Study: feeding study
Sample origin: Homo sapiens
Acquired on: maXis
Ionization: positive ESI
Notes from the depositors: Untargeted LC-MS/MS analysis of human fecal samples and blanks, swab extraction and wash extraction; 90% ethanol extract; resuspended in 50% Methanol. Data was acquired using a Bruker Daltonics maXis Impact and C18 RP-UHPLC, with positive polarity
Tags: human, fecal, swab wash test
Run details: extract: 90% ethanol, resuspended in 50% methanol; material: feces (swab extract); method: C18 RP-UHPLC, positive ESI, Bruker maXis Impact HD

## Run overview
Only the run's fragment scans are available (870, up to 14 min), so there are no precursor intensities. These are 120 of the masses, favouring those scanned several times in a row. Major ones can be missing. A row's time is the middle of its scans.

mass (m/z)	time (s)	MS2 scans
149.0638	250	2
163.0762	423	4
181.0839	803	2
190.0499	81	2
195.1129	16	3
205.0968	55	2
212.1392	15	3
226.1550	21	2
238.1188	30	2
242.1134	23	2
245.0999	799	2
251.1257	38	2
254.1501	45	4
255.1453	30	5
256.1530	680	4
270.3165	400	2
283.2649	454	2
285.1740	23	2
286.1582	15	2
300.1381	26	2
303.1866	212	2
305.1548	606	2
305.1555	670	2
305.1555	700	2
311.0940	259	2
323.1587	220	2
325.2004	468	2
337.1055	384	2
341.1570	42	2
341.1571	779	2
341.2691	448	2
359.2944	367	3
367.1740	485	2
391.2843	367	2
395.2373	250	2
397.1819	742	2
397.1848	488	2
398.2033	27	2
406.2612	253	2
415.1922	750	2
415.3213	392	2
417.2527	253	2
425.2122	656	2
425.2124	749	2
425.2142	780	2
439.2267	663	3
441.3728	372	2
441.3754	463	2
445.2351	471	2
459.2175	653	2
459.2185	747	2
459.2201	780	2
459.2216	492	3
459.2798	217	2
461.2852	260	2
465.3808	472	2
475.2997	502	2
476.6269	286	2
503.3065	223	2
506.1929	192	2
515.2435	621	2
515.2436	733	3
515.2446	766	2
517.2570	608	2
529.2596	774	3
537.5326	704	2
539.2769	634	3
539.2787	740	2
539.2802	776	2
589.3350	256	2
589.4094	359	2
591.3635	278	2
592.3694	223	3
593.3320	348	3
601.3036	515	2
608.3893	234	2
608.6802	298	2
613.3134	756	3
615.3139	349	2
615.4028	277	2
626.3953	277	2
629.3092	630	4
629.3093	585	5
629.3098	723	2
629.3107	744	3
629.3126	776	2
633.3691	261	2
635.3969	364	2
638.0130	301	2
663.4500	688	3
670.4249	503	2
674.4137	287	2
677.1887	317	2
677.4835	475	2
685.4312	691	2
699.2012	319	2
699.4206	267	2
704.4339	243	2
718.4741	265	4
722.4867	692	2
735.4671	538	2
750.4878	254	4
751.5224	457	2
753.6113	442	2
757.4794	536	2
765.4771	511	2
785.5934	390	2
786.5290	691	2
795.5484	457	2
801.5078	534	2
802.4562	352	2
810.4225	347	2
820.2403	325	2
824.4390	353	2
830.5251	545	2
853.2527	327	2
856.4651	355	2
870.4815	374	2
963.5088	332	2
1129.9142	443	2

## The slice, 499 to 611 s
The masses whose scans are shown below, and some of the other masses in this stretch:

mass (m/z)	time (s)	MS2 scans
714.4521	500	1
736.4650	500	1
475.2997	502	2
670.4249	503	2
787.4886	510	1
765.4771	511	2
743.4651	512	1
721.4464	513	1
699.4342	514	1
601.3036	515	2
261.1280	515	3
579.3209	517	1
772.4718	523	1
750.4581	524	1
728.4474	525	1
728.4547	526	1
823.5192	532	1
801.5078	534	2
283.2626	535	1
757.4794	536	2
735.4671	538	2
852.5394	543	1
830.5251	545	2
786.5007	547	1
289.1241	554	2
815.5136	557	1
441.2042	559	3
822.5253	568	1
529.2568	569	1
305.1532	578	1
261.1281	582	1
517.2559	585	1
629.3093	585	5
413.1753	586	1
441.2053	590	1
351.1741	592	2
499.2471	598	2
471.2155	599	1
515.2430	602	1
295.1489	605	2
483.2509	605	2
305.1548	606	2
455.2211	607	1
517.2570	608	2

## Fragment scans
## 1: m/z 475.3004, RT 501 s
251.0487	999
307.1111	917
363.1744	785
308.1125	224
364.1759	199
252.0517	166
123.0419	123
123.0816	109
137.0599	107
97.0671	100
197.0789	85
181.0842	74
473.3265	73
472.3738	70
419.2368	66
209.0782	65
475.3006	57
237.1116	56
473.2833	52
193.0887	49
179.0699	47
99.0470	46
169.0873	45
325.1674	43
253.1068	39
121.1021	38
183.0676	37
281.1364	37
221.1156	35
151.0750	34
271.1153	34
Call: C28H44O4P+; most likely C28H43O4P as [M+H]+. No structure assigned.

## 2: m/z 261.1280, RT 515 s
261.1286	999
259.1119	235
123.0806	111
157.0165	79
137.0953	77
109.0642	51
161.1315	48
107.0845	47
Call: Ion formula C19H17O+; adduct and structure open. This scan alone may not settle the call.

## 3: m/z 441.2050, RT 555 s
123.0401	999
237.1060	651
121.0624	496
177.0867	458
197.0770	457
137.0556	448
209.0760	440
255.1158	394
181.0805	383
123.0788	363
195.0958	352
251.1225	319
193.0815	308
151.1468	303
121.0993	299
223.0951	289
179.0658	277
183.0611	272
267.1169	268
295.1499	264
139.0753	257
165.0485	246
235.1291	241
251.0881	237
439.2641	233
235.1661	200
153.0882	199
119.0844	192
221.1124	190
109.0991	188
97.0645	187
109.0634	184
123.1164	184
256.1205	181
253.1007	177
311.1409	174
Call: Reads as magnesium adduct ion (MgC17H34N2O8Na+). (p = 0.56)

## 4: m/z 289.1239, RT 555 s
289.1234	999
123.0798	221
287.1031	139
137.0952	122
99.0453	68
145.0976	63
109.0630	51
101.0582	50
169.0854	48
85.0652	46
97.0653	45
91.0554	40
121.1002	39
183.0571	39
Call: Fragments with one fitting formula: 99.0453 C5H7O2+, 91.0554 C7H7+. Possible markers: 91.0554 (benzyl or tropylium). No confident formula. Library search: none.

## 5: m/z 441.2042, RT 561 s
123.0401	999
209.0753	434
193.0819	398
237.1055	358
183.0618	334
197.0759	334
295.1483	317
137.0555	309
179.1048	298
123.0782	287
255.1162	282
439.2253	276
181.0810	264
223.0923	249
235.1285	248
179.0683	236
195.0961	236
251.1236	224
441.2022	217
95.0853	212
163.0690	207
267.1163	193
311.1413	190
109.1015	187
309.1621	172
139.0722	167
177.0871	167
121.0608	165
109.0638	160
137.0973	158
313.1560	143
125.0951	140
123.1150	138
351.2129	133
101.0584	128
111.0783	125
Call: Precursor loses C5H8O4 to 309.1621, C6H10O4 to 295.1483. Fragments with one fitting formula: 137.0973 C9H13O+, 109.1015 C8H13+. No confident formula. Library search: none.

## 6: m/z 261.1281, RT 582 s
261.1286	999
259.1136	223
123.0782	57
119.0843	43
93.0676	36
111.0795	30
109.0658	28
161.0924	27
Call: Ion formula C19H17O+; adduct and structure open.

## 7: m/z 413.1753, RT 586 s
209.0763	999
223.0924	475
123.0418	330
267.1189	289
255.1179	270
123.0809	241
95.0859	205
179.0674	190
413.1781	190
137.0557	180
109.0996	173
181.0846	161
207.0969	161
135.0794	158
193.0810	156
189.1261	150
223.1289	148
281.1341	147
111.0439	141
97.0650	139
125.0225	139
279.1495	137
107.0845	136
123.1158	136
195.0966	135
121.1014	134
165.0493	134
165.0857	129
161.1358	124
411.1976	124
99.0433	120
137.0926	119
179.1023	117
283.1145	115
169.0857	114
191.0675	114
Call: Precursor loses C5H8O4 to 281.1341, C6H10O4 to 267.1189. Fragments with one fitting formula: 121.1014 C9H13+, 95.0859 C7H11+. No confident formula. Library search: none.

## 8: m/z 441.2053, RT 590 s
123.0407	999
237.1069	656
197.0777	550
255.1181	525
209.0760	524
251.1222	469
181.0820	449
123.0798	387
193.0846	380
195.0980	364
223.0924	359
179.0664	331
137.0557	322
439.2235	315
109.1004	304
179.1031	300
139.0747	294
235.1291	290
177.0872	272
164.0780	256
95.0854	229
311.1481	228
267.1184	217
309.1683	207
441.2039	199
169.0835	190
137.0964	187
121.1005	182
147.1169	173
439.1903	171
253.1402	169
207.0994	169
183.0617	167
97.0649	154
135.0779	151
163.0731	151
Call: Fragments with one fitting formula: 147.1169 C11H15+, 95.0854 C7H11+. No confident formula. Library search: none.

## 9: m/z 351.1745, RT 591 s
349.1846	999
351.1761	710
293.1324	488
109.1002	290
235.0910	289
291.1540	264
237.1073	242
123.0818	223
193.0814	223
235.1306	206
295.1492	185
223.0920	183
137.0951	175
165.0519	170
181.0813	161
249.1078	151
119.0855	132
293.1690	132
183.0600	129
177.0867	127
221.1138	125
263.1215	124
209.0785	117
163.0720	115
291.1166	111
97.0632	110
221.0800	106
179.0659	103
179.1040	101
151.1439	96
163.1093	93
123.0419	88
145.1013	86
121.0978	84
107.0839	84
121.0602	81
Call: Precursor loses C2H4O2 to 291.1540. Fragments with one fitting formula: 145.1013 C11H13+, 119.0855 C9H11+. No confident formula. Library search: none.

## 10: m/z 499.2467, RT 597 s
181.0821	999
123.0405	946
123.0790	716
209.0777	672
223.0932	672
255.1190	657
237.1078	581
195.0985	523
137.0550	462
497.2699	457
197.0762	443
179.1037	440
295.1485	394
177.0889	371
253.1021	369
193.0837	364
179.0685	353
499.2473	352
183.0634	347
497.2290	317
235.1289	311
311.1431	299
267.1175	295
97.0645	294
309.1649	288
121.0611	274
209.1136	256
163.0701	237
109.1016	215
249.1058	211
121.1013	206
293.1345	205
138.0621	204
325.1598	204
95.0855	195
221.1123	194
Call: Fragments with one fitting formula: 121.1013 C9H13+, 109.1016 C8H13+, 95.0855 C7H11+. No confident formula. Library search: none.

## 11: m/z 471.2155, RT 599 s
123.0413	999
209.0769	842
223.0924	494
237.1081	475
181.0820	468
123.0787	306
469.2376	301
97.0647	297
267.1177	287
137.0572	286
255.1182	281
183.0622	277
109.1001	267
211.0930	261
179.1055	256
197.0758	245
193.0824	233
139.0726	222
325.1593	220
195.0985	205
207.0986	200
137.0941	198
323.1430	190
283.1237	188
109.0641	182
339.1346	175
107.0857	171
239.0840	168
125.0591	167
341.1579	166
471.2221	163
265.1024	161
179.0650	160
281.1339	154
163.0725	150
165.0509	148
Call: Precursor loses C6H10O4 to 325.1593. Fragments with one fitting formula: 107.0857 C8H11+. No confident formula. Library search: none.

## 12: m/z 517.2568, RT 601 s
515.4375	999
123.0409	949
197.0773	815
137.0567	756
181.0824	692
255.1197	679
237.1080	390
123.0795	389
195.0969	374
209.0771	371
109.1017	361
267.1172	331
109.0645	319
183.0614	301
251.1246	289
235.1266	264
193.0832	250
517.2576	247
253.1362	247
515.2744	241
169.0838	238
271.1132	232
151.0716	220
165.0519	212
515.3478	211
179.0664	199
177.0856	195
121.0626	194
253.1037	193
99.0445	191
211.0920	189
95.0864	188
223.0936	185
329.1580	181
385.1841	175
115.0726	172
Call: Fragments with one fitting formula: 109.1017 C8H13+, 95.0864 C7H11+. No confident formula. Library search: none.

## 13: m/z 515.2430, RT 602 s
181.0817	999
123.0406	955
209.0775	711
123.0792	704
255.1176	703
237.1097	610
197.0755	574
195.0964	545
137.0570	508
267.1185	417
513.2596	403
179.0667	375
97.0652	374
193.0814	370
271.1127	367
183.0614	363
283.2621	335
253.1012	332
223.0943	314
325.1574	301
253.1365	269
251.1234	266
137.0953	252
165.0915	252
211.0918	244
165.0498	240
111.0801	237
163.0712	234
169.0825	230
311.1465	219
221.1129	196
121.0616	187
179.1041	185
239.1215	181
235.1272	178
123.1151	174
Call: Tentative composition C21H35N6O9+. The call may need more than this one scan. (p = 0.65).
Peak assignments:
325.1574: C19H21N2O3+
211.0918: C6H15N2O6+
193.0814: C6H13N2O5+
181.0817: C5H13N2O5+
165.0915: C10H13O2+
165.0498: C4H9N2O5+
163.0712: C5H11N2O4+
137.0953: C9H13O+
121.0616: C3H9N2O3+
111.0801: C7H11O+
97.0652: C6H9O+

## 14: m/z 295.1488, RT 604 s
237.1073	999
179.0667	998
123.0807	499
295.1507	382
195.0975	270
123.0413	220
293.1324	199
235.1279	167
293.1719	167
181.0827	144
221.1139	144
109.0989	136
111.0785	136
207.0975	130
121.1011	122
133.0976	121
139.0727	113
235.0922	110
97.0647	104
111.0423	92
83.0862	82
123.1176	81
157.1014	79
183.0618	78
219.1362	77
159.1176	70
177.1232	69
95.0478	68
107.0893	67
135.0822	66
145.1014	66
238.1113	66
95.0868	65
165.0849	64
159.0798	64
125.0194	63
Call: Precursor loses C2H4O2 to 235.1279, C6H10O5 to 133.0976. Fragments with one fitting formula: 159.1176 C12H15+, 157.1014 C12H13+, 145.1014 C11H13+, 123.1176 C9H15+, 121.1011 C9H13+, 95.0868 C7H11+, 83.0862 C6H11+. No confident formula. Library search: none.

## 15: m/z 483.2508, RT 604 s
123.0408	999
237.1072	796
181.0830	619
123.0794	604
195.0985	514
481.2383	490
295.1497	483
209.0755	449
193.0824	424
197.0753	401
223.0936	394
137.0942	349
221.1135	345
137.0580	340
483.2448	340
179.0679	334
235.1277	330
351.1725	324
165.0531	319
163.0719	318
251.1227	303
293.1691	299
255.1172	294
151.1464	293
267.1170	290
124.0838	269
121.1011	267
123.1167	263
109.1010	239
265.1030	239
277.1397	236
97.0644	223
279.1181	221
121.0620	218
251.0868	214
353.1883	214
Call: Fragments with one fitting formula: 123.1167 C9H15+, 121.1011 C9H13+. No confident formula. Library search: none.

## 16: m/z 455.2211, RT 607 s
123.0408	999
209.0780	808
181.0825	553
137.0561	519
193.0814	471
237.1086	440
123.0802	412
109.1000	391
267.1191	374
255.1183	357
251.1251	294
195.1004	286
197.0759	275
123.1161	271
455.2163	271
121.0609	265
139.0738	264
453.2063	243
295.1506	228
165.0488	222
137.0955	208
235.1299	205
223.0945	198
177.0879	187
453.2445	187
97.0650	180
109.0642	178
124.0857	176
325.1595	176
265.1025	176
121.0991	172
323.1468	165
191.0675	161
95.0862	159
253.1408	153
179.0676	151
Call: Fragments with one fitting formula: 95.0862 C7H11+. No confident formula. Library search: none. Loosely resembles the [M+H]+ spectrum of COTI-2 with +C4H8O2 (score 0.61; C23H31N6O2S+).

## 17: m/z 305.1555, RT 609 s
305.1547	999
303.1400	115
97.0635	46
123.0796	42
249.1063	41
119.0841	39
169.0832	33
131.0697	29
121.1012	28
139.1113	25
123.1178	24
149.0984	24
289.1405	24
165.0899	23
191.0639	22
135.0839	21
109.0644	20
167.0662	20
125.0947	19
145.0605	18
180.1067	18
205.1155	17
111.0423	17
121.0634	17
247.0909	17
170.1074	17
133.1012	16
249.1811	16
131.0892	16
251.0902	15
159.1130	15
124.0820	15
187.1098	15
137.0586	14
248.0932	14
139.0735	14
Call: Fragments with one fitting formula: 145.0605 C5H9N2O3+, 133.1012 C10H13+, 123.1178 C9H15+, 121.1012 C9H13+. No confident formula. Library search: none.

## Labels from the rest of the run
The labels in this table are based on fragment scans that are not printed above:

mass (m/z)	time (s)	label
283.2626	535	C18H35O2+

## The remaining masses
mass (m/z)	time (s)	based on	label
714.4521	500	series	likely an ethoxylated polymer, in a series with steps of C2H4O
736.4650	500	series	likely an ethoxylated polymer, in a series with steps of C2H4O
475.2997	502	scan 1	probably C28H43O4P [M+H]+
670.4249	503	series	likely an ethoxylated polymer, in a series with steps of C2H4O
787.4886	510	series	likely an ethoxylated polymer, in a series with steps of C2H4O
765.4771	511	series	likely an ethoxylated polymer, in a series with steps of C2H4O
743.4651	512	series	likely an ethoxylated polymer, in a series with steps of C2H4O
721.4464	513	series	likely an ethoxylated polymer, in a series with steps of C2H4O
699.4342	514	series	likely an ethoxylated polymer, in a series with steps of C2H4O
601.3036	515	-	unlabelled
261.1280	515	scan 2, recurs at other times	probably C19H17O+ (perhaps background, or a peak's tail)
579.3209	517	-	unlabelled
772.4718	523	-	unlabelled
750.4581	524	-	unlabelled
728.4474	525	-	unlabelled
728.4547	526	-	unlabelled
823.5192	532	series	likely an ethoxylated polymer, in a series with steps of C2H4O
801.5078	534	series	likely an ethoxylated polymer, in a series with steps of C2H4O
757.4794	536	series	likely an ethoxylated polymer, in a series with steps of C2H4O
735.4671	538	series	likely an ethoxylated polymer, in a series with steps of C2H4O
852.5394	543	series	likely an ethoxylated polymer, in a series with steps of C2H4O
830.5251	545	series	likely an ethoxylated polymer, in a series with steps of C2H4O
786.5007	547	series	likely an ethoxylated polymer, in a series with steps of C2H4O
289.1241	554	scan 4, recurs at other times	unlabelled (perhaps background, or a peak's tail)
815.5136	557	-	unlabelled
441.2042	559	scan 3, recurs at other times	probably a magnesium adduct ion (perhaps background, or a peak's tail)
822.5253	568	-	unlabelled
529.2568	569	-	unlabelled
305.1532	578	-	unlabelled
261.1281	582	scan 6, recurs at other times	probably C19H17O+ (perhaps background, or a peak's tail)
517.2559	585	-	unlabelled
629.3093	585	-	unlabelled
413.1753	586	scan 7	unlabelled
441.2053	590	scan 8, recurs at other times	unlabelled (perhaps background, or a peak's tail)
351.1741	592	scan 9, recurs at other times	unlabelled (perhaps background, or a peak's tail)
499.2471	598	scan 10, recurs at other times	unlabelled (perhaps background, or a peak's tail)
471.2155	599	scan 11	unlabelled
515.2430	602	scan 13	tentatively C21H35N6O9+
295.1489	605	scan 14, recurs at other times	unlabelled (perhaps background, or a peak's tail)
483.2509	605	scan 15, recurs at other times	unlabelled (perhaps background, or a peak's tail)
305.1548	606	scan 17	unlabelled
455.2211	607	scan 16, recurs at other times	unlabelled (perhaps background, or a peak's tail)
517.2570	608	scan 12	unlabelled